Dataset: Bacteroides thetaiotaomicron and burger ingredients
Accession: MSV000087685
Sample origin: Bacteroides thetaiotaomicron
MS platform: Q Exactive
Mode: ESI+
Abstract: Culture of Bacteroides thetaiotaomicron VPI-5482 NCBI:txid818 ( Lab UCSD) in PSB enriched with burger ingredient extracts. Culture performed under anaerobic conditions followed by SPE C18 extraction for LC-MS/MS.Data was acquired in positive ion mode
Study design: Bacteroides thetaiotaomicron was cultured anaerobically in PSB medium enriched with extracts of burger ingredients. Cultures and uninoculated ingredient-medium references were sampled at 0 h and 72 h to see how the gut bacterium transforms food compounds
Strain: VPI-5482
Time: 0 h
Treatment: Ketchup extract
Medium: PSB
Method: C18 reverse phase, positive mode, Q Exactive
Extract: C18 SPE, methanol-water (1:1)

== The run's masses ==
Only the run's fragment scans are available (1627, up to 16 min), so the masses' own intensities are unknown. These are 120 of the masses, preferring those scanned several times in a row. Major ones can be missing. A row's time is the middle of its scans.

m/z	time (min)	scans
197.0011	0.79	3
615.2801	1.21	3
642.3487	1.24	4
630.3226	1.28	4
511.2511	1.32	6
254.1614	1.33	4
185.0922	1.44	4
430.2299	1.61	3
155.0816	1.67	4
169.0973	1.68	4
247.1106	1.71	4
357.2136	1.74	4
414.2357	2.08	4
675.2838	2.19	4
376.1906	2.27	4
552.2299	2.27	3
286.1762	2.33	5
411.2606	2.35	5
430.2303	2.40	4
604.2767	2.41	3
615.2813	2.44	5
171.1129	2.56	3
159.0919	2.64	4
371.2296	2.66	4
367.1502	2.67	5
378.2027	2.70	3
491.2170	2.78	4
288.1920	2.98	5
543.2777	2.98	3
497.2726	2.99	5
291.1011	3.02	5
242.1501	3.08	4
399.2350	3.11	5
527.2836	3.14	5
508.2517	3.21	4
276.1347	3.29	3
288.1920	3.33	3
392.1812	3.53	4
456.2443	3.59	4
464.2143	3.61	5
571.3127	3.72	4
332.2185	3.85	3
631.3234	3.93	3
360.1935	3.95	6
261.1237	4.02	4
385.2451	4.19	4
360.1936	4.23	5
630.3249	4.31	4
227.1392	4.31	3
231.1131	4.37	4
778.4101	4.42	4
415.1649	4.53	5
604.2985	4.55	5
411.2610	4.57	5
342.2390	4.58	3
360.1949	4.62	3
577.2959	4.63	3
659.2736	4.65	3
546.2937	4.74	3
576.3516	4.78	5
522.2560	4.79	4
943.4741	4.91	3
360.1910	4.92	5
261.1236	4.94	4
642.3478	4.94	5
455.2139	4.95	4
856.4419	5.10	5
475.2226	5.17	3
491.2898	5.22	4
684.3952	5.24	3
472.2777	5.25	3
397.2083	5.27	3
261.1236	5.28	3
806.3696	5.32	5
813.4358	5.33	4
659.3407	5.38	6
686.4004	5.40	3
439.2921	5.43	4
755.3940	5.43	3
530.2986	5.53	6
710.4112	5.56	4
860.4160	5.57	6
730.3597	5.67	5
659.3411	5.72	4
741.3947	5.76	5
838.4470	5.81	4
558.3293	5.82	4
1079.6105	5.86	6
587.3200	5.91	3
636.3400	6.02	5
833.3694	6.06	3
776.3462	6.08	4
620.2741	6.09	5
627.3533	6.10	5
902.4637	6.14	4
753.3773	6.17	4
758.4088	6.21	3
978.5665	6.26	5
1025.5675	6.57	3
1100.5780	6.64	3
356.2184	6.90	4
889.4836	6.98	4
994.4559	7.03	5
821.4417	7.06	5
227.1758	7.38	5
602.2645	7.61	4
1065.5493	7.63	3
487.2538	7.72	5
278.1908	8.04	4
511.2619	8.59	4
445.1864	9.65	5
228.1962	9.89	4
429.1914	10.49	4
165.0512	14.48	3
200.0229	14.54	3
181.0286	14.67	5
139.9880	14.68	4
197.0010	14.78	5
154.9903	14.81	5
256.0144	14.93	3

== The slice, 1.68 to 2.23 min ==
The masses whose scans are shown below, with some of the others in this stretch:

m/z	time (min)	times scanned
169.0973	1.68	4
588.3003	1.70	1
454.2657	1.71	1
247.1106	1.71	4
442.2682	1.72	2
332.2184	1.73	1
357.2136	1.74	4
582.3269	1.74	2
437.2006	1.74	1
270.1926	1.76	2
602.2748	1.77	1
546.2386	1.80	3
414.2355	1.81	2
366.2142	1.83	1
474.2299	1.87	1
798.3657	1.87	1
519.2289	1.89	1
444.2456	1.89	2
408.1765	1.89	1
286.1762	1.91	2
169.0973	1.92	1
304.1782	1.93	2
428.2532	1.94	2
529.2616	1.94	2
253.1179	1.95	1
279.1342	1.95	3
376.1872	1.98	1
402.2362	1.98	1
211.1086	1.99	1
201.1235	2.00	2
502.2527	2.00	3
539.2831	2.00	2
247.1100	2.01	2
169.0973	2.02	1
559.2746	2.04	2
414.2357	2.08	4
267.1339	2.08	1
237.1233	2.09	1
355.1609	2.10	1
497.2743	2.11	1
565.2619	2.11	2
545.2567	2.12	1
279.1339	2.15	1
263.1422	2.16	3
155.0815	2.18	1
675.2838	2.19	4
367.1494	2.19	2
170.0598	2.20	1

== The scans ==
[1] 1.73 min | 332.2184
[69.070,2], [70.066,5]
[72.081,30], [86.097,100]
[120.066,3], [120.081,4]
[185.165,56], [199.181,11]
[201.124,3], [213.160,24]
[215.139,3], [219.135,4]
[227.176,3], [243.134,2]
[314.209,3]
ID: Ion C15H30N3O5+, likely [M+H]+ of C15H29N3O5; structure open. Likely class: Polypeptides.
Candidates for C15H29N3O5 [M+H]+, with the chance of each:
Ile-Ile-Ser, CCC(C)C(N)C(=O)NC(C(=O)NC(CO)C(=O)O)C(C)CC 9%
Ile-Leu-Ser, CCC(C)C(N)C(=O)NC(CC(C)C)C(=O)NC(CO)C(=O)O 8%
Leu-Ile-Ser, CCC(C)C(NC(=O)C(N)CC(C)C)C(=O)NC(CO)C(=O)O 7%
Leu-Leu-Ser, CC(C)CC(N)C(=O)NC(CC(C)C)C(=O)NC(CO)C(=O)O 5%
something else 71%
Peak assignments:
m/z 70.066 C4H8N+
m/z 72.081 C4H10N+
m/z 86.097 C5H12N+
m/z 120.081 C8H10N+
m/z 185.165 C10H21N2O+
m/z 199.181 C11H23N2O+
m/z 213.160 C11H21N2O2+

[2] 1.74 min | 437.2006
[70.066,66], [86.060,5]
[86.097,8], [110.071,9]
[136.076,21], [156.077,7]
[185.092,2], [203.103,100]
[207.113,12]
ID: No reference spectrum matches. Candidate ion formulas, none certain: C18H30N4NaO7+, score 0.09. By mass alone: 156.077 C6H10N3O2+, 136.076 C8H10NO+, 110.071 C5H8N3+, 86.097 C5H12N+, 86.060 C4H8NO+, 70.066 C4H8N+. Often a marker: 136.076 (tyrosine immonium), 70.066 (proline immonium); isomers are possible.

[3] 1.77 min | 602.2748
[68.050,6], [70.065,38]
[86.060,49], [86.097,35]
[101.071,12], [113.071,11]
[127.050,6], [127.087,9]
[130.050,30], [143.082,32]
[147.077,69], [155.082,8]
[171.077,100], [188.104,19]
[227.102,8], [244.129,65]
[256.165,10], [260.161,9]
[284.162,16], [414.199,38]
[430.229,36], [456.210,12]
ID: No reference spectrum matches. No confident formula. By mass alone: 171.077 C7H11N2O3+, 147.077 C5H11N2O3+, 143.082 C6H11N2O2+, 130.050 C5H8NO3+, 127.087 C6H11N2O+, 127.050 C5H7N2O2+, 113.071 C5H9N2O+, 101.071 C4H9N2O+, 86.097 C5H12N+, 86.060 C4H8NO+, 70.065 C4H8N+, 68.050 C4H6N+. Often a marker: 86.097 (leucine or isoleucine immonium), 70.065 (proline immonium); isomers are possible.

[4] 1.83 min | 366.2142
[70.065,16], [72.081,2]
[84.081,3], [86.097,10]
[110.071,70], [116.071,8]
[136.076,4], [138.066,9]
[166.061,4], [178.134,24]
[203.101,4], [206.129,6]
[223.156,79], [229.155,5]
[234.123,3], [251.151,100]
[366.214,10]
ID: Ion C17H28N5O4+, likely [M+H]+ of C17H27N5O4; structure open. Likely class: Carboxylic acids and derivatives.
Candidates for C17H27N5O4 [M+H]+, with the chance of each:
CCC(C)C(NC(=O)C(N)Cc1cnc[nH]1)C(=O)N1CCCC1C(=O)O 17%
CC(C)CC(NC(=O)C(N)Cc1cnc[nH]1)C(=O)N1CCCC1C(=O)O 16%
something else 67%
Peak assignments:
m/z 70.065 C4H8N+
m/z 86.097 C5H12N+
m/z 110.071 C5H8N3+
m/z 116.071 C5H10NO2+
m/z 136.076 C8H10NO+
m/z 138.066 C6H8N3O+
m/z 166.061 C7H8N3O2+
m/z 178.134 C10H16N3+
m/z 206.129 C11H16N3O+
m/z 223.156 C11H19N4O+
m/z 229.155 C11H21N2O3+
m/z 251.151 C12H19N4O2+
m/z 366.214 C17H28N5O4+ precursor

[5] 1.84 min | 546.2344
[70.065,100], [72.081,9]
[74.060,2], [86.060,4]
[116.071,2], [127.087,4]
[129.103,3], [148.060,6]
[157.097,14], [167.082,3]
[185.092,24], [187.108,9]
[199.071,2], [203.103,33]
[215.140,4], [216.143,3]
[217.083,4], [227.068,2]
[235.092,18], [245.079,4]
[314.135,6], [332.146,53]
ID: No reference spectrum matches. No confident formula. By mass alone: 157.097 C7H13N2O2+, 148.060 C5H10NO4+, 72.081 C4H10N+, 70.065 C4H8N+. Often a marker: 70.065 (proline immonium); isomers are possible.

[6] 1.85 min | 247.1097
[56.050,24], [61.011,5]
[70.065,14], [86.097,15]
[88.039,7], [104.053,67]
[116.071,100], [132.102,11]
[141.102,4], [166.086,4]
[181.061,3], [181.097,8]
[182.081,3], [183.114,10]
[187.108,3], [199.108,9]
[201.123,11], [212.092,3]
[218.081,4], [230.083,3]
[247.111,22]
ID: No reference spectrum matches. No confident formula. By mass alone: 132.102 C6H14NO2+, 116.071 C5H10NO2+, 88.039 C3H6NO2+, 86.097 C5H12N+, 70.065 C4H8N+, 56.050 C3H6N+. Often a marker: 86.097 (leucine or isoleucine immonium); isomers are possible.

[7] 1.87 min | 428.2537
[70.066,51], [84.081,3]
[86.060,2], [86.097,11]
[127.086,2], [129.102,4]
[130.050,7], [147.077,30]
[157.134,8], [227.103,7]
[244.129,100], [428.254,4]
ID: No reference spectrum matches. No confident formula. By mass alone: 157.134 C8H17N2O+, 147.077 C5H11N2O3+, 130.050 C5H8NO3+, 86.097 C5H12N+, 70.066 C4H8N+. Often a marker: 70.066 (proline immonium); isomers are possible.

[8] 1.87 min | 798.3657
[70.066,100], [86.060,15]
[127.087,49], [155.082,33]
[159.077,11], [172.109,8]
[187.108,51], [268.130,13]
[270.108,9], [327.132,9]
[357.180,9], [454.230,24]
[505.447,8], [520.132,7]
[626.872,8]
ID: Tentative composition C33H52N9O14+.
Peak assignments:
m/z 70.066 C4H8N+
m/z 86.060 C4H8NO+
m/z 127.087 C6H11N2O+
m/z 155.082 C7H11N2O2+
m/z 159.077 C6H11N2O3+
m/z 172.109 C7H14N3O2+
m/z 187.108 C8H15N2O3+
m/z 270.108 C11H16N3O5+
m/z 327.132 C14H15N8O2+
m/z 520.132 C21H22N5O11+

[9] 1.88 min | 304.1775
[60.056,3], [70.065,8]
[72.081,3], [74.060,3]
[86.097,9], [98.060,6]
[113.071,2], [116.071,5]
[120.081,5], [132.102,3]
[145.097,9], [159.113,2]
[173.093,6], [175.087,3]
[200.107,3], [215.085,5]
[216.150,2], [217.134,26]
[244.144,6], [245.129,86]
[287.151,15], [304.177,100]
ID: Likely N=C(N)NCCCC1NC(=O)C(Cc2ccccc2)NC1=O or a close isomer (C15H21N5O2, [M+H]+). Likely class: Carboxylic acids and derivatives.
Peak assignments:
m/z 70.065 C4H8N+
m/z 86.097 C5H12N+
m/z 98.060 C5H8NO+
m/z 116.071 C5H10NO2+
m/z 120.081 C8H10N+
m/z 145.097 C6H13N2O2+
m/z 217.134 C13H17N2O+ (C2H5N3O lost)
m/z 244.144 C14H18N3O+ (CH4N2O lost)
m/z 245.129 C14H17N2O2+ (CH5N3 lost)
m/z 287.151 C15H19N4O2+ (NH3 lost)
m/z 304.177 C15H22N5O2+ precursor

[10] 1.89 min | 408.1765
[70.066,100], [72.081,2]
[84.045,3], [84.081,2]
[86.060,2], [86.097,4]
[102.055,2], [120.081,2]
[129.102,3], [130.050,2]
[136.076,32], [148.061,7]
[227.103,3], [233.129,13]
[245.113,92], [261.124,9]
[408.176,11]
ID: Likely Tyr-Pro-Glu, NC(Cc1ccc(O)cc1)C(=O)N1CCCC1C(=O)NC(CCC(=O)O)C(=O)O or a close isomer (C19H25N3O7, [M+H]+). Likely class: Polypeptides.
Peak assignments:
m/z 70.066 C4H8N+
m/z 136.076 C8H10NO+
m/z 148.061 C5H10NO4+
m/z 233.129 C13H17N2O2+
m/z 245.113 C10H17N2O5+
m/z 261.124 C14H17N2O3+
m/z 408.176 C19H26N3O7+ precursor

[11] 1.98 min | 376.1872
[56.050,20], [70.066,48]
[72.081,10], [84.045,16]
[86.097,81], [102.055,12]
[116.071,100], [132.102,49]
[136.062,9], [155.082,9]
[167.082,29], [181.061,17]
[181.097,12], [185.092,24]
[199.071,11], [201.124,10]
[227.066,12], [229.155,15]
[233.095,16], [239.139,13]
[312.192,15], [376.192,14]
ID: Tentative composition C19H26N3O5+. A better scan would help confirm this.
Candidates for C19H25N3O5 [M+H]+, with the chance of each:
Pro-Tyr-Pro, O=C(NC(Cc1ccc(O)cc1)C(=O)N1CCCC1C(=O)O)C1CCCN1 35%
something else 65%
Peak assignments:
m/z 56.050 C3H6N+
m/z 70.066 C4H8N+
m/z 72.081 C4H10N+
m/z 84.045 C4H6NO+
m/z 86.097 C5H12N+
m/z 102.055 C4H8NO2+
m/z 116.071 C5H10NO2+
m/z 132.102 C6H14NO2+
m/z 155.082 C7H11N2O2+
m/z 167.082 C8H11N2O2+
m/z 181.061 C8H9N2O3+
m/z 181.097 C9H13N2O2+
m/z 185.092 C8H13N2O3+
m/z 199.071 C8H11N2O4+
m/z 201.124 C9H17N2O3+
m/z 227.066 C9H11N2O5+
m/z 229.155 C11H21N2O3+
m/z 233.095 C17H13O+
m/z 239.139 C12H19N2O3+

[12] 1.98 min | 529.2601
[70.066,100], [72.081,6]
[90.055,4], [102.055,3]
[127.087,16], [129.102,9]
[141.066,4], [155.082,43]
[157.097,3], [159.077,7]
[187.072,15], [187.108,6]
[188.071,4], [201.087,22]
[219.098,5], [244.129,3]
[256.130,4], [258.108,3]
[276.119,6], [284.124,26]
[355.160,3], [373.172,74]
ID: Ion C22H37N6O9+, likely [M+H]+ of C22H36N6O9; structure open.
Peak assignments:
m/z 70.066 C4H8N+
m/z 72.081 C4H10N+
m/z 90.055 C3H8NO2+
m/z 127.087 C6H11N2O+
m/z 129.102 C6H13N2O+
m/z 155.082 C7H11N2O2+
m/z 159.077 C6H11N2O3+
m/z 187.072 C7H11N2O4+
m/z 187.108 C8H15N2O3+
m/z 201.087 C8H13N2O4+
m/z 256.130 C11H18N3O4+
m/z 276.119 C10H18N3O6+
m/z 284.124 C12H18N3O5+
m/z 373.172 C15H25N4O7+

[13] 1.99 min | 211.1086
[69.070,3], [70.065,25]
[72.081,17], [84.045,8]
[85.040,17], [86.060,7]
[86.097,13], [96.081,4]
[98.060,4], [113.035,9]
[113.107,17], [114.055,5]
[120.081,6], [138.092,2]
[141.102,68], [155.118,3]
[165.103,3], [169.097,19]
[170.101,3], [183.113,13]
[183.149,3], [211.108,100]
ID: [M+H]+ of C10H14N2O3; a weak lead is Cyclic-Pro-hyp, O=C1C2CC(O)CN2C(=O)C2CCCN12 or something close to it. Likely class: Carboxylic acids and derivatives.
Peak assignments:
m/z 69.070 C5H9+
m/z 70.065 C4H8N+
m/z 72.081 C4H10N+
m/z 84.045 C4H6NO+
m/z 85.040 C3H5N2O+
m/z 86.060 C4H8NO+
m/z 86.097 C5H12N+
m/z 96.081 C6H10N+
m/z 98.060 C5H8NO+
m/z 113.035 C4H5N2O2+ (C6H10O lost)
m/z 113.107 C6H13N2+ (C4H2O3 lost)
m/z 114.055 C5H8NO2+ (C5H7NO lost)
m/z 120.081 C8H10N+ (C2H5NO3 lost)
m/z 141.102 C7H13N2O+ (C3H2O2 lost)
m/z 155.118 C8H15N2O+ (C2O2 lost)
m/z 165.103 C9H13N2O+ (CH2O2 lost)
m/z 169.097 C8H13N2O2+ (C2H2O lost)
m/z 183.113 C9H15N2O2+ (CO lost)
m/z 211.108 C10H15N2O3+ precursor

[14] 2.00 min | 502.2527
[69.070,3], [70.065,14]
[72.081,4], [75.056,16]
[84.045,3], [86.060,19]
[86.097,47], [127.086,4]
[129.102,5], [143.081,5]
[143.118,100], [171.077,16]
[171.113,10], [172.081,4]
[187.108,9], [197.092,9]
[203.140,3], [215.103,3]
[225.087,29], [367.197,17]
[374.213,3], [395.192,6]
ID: Tentative composition C21H36N5O9+.
Peak assignments:
m/z 70.065 C4H8N+
m/z 72.081 C4H10N+
m/z 75.056 C2H7N2O+
m/z 86.060 C4H8NO+
m/z 86.097 C5H12N+
m/z 127.086 C6H11N2O+
m/z 129.102 C6H13N2O+
m/z 143.081 C6H11N2O2+
m/z 143.118 C7H15N2O+
m/z 171.077 C7H11N2O3+
m/z 171.113 C8H15N2O2+
m/z 187.108 C8H15N2O3+
m/z 197.092 C9H13N2O3+
m/z 225.087 C10H13N2O4+
m/z 395.192 C18H27N4O6+

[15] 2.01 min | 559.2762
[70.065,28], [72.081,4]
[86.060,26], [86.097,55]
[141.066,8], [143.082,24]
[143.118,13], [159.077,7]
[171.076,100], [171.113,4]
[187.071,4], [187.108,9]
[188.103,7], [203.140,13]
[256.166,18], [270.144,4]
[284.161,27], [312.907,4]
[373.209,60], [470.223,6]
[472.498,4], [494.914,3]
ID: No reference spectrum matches. Candidate ion formulas, none certain: C28H39N4O8+, score 0.08. By mass alone: 171.076 C7H11N2O3+, 159.077 C6H11N2O3+, 143.118 C7H15N2O+, 143.082 C6H11N2O2+, 141.066 C6H9N2O2+, 86.097 C5H12N+, 86.060 C4H8NO+, 70.065 C4H8N+. Often a marker: 86.097 (leucine or isoleucine immonium), 70.065 (proline immonium); isomers are possible.

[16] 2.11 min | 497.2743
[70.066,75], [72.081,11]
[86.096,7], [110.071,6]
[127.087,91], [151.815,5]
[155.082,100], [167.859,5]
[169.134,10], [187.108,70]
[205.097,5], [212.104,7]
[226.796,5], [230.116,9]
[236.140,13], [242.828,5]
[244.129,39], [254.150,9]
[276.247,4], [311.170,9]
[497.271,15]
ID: [M+H]+ of C22H36N6O7; a weak lead is CC(NC(=O)C1CCCN1C(=O)CNC(=O)C(NC(=O)C1CCCN1C(=O)CN)C(C)C)C(=O)O or something close to it. Likely class: Polypeptides.
Peak assignments:
m/z 70.066 C4H8N+
m/z 72.081 C4H10N+
m/z 86.096 C5H12N+
m/z 110.071 C5H8N3+
m/z 127.087 C6H11N2O+
m/z 155.082 C7H11N2O2+
m/z 169.134 C9H17N2O+
m/z 187.108 C8H15N2O3+
m/z 205.097 C11H13N2O2+
m/z 212.104 C9H14N3O3+
m/z 236.140 C12H18N3O2+
m/z 244.129 C10H18N3O4+
m/z 254.150 C12H20N3O3+
m/z 497.271 C22H37N6O7+ precursor

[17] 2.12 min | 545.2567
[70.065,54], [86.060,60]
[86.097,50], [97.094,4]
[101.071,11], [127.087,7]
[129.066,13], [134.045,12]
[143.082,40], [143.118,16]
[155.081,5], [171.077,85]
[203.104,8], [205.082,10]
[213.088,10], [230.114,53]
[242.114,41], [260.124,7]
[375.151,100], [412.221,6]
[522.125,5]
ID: Ion C22H37N6O10+, likely [M+H]+ of C22H36N6O10; structure open. Likely class: Carboxylic acids and derivatives. A better scan would help confirm this.
Peak assignments:
m/z 70.065 C4H8N+
m/z 86.060 C4H8NO+
m/z 86.097 C5H12N+
m/z 101.071 C4H9N2O+
m/z 127.087 C6H11N2O+
m/z 129.066 C5H9N2O2+
m/z 143.082 C6H11N2O2+
m/z 143.118 C7H15N2O+
m/z 155.081 C7H11N2O2+
m/z 171.077 C7H11N2O3+
m/z 203.104 C9H11N6+
m/z 205.082 C7H13N2O5+
m/z 230.114 C9H16N3O4+
m/z 242.114 C10H16N3O4+
m/z 260.124 C10H18N3O5+
m/z 375.151 C14H23N4O8+

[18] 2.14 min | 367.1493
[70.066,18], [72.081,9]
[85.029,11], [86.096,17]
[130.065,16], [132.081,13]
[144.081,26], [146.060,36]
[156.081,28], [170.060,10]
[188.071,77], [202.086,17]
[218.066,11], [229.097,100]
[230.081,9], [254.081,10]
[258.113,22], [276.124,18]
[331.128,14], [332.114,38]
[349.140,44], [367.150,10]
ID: Likely 1-beta-D-Glucopyranosyl-L-tryptophan, NC(Cc1cn(C2OC(CO)C(O)C(O)C2O)c2ccccc12)C(=O)O or a close isomer (C17H22N2O7, [M+H]+).
Peak assignments:
m/z 70.066 C4H8N+
m/z 72.081 C4H10N+
m/z 85.029 C4H5O2+
m/z 86.096 C5H12N+
m/z 130.065 C9H8N+
m/z 132.081 C9H10N+
m/z 144.081 C10H10N+
m/z 146.060 C9H8NO+
m/z 156.081 C11H10N+
m/z 170.060 C11H8NO+
m/z 188.071 C11H10NO2+
m/z 202.086 C12H12NO2+
m/z 218.066 C8H12NO6+
m/z 229.097 C13H13N2O2+
m/z 230.081 C13H12NO3+
m/z 254.081 C15H12NO3+
m/z 258.113 C15H16NO3+
m/z 276.124 C15H18NO4+ (C2H5NO3 lost)
m/z 331.128 C17H19N2O5+ (2 H2O lost)
m/z 332.114 C17H18NO6+ (H2O + NH3 lost)
m/z 349.140 C17H21N2O6+ (H2O lost)
m/z 367.150 C17H23N2O7+ precursor

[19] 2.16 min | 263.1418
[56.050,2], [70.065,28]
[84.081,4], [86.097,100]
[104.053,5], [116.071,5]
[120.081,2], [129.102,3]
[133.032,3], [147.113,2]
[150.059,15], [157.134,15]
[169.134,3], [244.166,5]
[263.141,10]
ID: Ion C11H23N2O3S+, likely [M+H]+ of C11H22N2O3S; structure open. Likely class: Carboxylic acids and derivatives.
Candidates for C11H22N2O3S [M+H]+, with the chance of each:
Leu-met, CSCCC(NC(=O)C(N)CC(C)C)C(=O)O 17%
H-Ile-Met-OH, CCC(C)C(N)C(=O)NC(CCSC)C(=O)O 7%
something else 76%
Peak assignments:
m/z 70.065 C4H8N+
m/z 86.097 C5H12N+
m/z 104.053 C4H10NS+
m/z 116.071 C5H10NO2+
m/z 150.059 C5H12NO2S+
m/z 157.134 C8H17N2O+
m/z 263.141 C11H23N2O3S+ precursor

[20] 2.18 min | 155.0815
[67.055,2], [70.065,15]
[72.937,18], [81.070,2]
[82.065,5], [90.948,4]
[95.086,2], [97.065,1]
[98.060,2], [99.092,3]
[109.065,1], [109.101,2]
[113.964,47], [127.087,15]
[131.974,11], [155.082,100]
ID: Ion formula C7H11N2O2+; adduct and structure open.

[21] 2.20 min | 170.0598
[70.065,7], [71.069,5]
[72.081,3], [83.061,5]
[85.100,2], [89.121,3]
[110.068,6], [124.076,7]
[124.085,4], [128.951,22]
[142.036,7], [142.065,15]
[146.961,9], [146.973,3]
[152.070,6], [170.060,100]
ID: Tentatively Indoleacrylic acid, O=C(O)C=Cc1c[nH]c2ccccc12 (C11H9NO2, [M+H-H2O]+).

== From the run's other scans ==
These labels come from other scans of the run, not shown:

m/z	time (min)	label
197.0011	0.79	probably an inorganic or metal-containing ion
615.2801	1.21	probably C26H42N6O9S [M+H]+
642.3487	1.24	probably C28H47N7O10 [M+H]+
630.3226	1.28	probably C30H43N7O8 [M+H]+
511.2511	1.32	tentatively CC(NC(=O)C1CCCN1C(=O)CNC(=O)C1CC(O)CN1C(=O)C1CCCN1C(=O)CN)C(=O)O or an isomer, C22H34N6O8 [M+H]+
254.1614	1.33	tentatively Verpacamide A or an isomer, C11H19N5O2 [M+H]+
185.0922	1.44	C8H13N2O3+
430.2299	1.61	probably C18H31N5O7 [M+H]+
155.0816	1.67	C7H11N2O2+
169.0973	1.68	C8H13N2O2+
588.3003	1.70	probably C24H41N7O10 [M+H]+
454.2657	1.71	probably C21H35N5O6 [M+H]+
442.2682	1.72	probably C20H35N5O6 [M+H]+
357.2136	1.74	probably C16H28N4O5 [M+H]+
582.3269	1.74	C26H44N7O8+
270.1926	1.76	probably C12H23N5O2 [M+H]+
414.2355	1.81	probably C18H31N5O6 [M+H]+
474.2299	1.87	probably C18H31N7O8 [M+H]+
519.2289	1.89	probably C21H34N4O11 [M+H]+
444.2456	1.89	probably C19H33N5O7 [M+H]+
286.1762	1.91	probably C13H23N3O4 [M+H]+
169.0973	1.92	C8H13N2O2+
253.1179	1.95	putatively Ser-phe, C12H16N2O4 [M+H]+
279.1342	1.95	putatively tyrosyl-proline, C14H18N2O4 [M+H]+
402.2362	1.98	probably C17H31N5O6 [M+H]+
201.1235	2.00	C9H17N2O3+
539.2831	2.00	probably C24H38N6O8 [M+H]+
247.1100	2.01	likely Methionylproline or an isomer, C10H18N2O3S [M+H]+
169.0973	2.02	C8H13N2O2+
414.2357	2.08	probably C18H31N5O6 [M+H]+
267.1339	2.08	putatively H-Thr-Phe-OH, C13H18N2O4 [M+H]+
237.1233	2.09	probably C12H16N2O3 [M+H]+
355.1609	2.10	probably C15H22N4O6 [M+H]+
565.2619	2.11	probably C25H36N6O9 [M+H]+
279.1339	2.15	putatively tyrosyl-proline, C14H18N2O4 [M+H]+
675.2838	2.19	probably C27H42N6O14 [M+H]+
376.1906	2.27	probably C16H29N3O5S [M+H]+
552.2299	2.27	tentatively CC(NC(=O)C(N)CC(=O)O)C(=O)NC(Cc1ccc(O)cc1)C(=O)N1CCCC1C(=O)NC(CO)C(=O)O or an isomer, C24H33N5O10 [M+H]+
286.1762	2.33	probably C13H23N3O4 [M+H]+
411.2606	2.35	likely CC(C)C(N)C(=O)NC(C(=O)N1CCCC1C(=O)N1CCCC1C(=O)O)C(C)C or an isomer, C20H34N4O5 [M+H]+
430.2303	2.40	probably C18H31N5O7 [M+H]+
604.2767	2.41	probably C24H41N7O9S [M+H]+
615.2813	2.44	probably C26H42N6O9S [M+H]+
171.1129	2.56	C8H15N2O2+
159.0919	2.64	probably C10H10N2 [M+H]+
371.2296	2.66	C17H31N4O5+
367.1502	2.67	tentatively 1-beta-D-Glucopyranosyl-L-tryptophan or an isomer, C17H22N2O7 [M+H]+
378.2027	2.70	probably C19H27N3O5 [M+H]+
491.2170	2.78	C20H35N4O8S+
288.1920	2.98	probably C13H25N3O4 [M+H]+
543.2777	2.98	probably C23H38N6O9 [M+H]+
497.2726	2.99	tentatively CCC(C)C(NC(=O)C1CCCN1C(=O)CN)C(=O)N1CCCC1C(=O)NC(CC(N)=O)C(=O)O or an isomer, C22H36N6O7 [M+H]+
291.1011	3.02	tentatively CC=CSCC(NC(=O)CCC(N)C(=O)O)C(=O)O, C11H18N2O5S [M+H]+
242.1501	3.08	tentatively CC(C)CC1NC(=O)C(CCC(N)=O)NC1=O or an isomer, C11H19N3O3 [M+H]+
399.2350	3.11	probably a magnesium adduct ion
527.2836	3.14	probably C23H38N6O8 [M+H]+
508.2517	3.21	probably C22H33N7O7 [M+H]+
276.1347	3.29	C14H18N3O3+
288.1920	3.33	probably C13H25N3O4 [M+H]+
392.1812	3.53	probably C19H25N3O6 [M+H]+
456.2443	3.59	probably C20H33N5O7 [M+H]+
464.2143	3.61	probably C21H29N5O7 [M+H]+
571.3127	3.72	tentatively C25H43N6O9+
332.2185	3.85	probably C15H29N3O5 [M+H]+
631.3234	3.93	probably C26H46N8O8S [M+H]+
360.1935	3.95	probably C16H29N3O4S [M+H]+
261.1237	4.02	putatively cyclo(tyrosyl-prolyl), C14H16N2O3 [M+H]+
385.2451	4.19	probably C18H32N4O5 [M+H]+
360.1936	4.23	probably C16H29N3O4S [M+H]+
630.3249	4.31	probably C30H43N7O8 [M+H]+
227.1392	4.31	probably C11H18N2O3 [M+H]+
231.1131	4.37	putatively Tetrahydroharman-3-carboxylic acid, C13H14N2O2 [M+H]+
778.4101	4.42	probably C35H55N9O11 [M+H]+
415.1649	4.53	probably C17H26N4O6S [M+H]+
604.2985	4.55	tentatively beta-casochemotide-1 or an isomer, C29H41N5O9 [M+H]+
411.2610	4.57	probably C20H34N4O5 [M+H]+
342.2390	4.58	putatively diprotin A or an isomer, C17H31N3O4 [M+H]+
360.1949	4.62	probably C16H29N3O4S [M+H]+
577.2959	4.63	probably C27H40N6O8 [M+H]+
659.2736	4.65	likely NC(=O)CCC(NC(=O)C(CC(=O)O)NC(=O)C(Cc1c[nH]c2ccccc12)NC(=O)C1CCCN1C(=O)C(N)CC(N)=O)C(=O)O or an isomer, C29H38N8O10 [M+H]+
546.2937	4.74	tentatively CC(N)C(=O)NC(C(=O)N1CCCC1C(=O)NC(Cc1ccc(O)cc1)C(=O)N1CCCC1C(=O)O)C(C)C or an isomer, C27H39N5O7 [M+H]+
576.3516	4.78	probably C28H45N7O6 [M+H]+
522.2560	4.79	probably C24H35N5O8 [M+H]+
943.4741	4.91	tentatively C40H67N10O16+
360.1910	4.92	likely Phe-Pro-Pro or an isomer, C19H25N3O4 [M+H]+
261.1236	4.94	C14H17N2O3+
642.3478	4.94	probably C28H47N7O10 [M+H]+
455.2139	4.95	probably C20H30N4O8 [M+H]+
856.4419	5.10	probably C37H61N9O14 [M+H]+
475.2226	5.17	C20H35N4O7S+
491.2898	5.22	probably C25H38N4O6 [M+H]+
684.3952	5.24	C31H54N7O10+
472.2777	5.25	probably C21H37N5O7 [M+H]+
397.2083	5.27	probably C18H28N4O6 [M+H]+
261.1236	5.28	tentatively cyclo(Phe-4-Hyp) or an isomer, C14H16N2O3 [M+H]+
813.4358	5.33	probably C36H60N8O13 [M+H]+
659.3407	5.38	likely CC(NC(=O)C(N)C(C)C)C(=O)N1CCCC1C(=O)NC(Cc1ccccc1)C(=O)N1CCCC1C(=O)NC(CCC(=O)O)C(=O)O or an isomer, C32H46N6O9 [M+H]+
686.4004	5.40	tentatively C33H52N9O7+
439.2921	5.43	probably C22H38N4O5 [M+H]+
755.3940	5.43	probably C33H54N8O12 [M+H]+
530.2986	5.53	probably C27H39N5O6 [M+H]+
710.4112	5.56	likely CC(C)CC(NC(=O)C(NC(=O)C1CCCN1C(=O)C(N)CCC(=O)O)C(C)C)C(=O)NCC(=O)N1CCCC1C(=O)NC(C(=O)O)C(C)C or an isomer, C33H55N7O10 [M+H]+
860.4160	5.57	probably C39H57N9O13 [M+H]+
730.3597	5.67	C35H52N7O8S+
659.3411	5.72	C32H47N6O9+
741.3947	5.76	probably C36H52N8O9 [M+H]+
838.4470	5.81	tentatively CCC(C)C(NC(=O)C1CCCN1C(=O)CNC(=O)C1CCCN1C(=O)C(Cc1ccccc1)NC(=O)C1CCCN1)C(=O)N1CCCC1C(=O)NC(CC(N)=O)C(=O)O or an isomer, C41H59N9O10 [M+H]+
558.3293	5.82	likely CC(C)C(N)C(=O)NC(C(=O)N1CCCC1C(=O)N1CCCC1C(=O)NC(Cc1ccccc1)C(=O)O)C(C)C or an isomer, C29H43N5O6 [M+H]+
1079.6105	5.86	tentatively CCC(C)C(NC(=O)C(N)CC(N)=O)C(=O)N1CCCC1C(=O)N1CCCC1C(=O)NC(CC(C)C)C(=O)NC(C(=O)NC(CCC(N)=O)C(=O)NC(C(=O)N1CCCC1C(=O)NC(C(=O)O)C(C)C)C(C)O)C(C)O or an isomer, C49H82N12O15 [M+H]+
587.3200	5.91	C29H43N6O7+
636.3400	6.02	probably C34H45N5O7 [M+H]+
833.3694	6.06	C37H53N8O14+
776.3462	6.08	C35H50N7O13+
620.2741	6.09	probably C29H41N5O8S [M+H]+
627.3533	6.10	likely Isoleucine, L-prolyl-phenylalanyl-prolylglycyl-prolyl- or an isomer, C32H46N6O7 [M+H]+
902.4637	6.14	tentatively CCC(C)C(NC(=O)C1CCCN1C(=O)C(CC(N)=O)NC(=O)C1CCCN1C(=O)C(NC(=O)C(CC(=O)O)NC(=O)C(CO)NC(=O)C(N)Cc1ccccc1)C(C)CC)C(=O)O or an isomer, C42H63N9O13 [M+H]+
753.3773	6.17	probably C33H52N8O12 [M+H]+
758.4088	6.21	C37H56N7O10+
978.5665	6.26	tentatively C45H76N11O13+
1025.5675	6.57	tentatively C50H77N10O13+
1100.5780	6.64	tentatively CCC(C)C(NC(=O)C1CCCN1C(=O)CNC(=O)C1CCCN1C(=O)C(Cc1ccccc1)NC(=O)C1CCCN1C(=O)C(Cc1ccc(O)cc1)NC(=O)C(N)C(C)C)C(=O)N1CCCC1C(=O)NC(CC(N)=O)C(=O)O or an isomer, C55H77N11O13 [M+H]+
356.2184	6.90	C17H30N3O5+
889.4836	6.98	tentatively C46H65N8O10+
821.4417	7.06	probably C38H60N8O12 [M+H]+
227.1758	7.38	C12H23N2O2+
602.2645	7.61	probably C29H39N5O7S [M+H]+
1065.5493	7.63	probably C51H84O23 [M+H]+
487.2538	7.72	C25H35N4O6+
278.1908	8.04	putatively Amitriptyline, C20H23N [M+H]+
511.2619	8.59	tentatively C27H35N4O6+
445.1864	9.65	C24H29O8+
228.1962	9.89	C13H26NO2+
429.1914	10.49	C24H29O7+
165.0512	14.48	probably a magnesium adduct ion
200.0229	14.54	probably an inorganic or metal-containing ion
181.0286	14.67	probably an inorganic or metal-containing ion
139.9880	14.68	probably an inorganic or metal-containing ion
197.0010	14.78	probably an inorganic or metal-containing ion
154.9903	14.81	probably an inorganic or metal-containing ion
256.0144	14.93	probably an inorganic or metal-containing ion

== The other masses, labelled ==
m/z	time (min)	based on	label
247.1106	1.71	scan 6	unassigned
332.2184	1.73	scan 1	probably C15H29N3O5 [M+H]+
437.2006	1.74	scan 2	unassigned
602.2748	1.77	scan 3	unassigned
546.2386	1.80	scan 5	unassigned
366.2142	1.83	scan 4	probably C17H27N5O4 [M+H]+
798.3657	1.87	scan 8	tentatively C33H52N9O14+
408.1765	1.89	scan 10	likely Tyr-Pro-Glu or an isomer, C19H25N3O7 [M+H]+
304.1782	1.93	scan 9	likely N=C(N)NCCCC1NC(=O)C(Cc2ccccc2)NC1=O or an isomer, C15H21N5O2 [M+H]+
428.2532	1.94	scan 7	unassigned
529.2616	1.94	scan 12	probably C22H36N6O9 [M+H]+
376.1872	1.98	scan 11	tentatively C19H26N3O5+
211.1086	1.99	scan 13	tentatively Cyclic-Pro-hyp or an isomer, C10H14N2O3 [M+H]+
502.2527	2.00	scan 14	tentatively C21H36N5O9+
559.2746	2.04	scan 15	unassigned
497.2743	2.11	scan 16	tentatively CC(NC(=O)C1CCCN1C(=O)CNC(=O)C(NC(=O)C1CCCN1C(=O)CN)C(C)C)C(=O)O or an isomer, C22H36N6O7 [M+H]+
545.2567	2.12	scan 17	probably C22H36N6O10 [M+H]+
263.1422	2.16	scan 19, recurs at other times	probably C11H22N2O3S [M+H]+ (perhaps background, or a peak's tail)
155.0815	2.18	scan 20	probably C7H11N2O2+
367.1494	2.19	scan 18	likely 1-beta-D-Glucopyranosyl-L-tryptophan or an isomer, C17H22N2O7 [M+H]+
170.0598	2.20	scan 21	tentatively Indoleacrylic acid, C11H9NO2 [M+H-H2O]+
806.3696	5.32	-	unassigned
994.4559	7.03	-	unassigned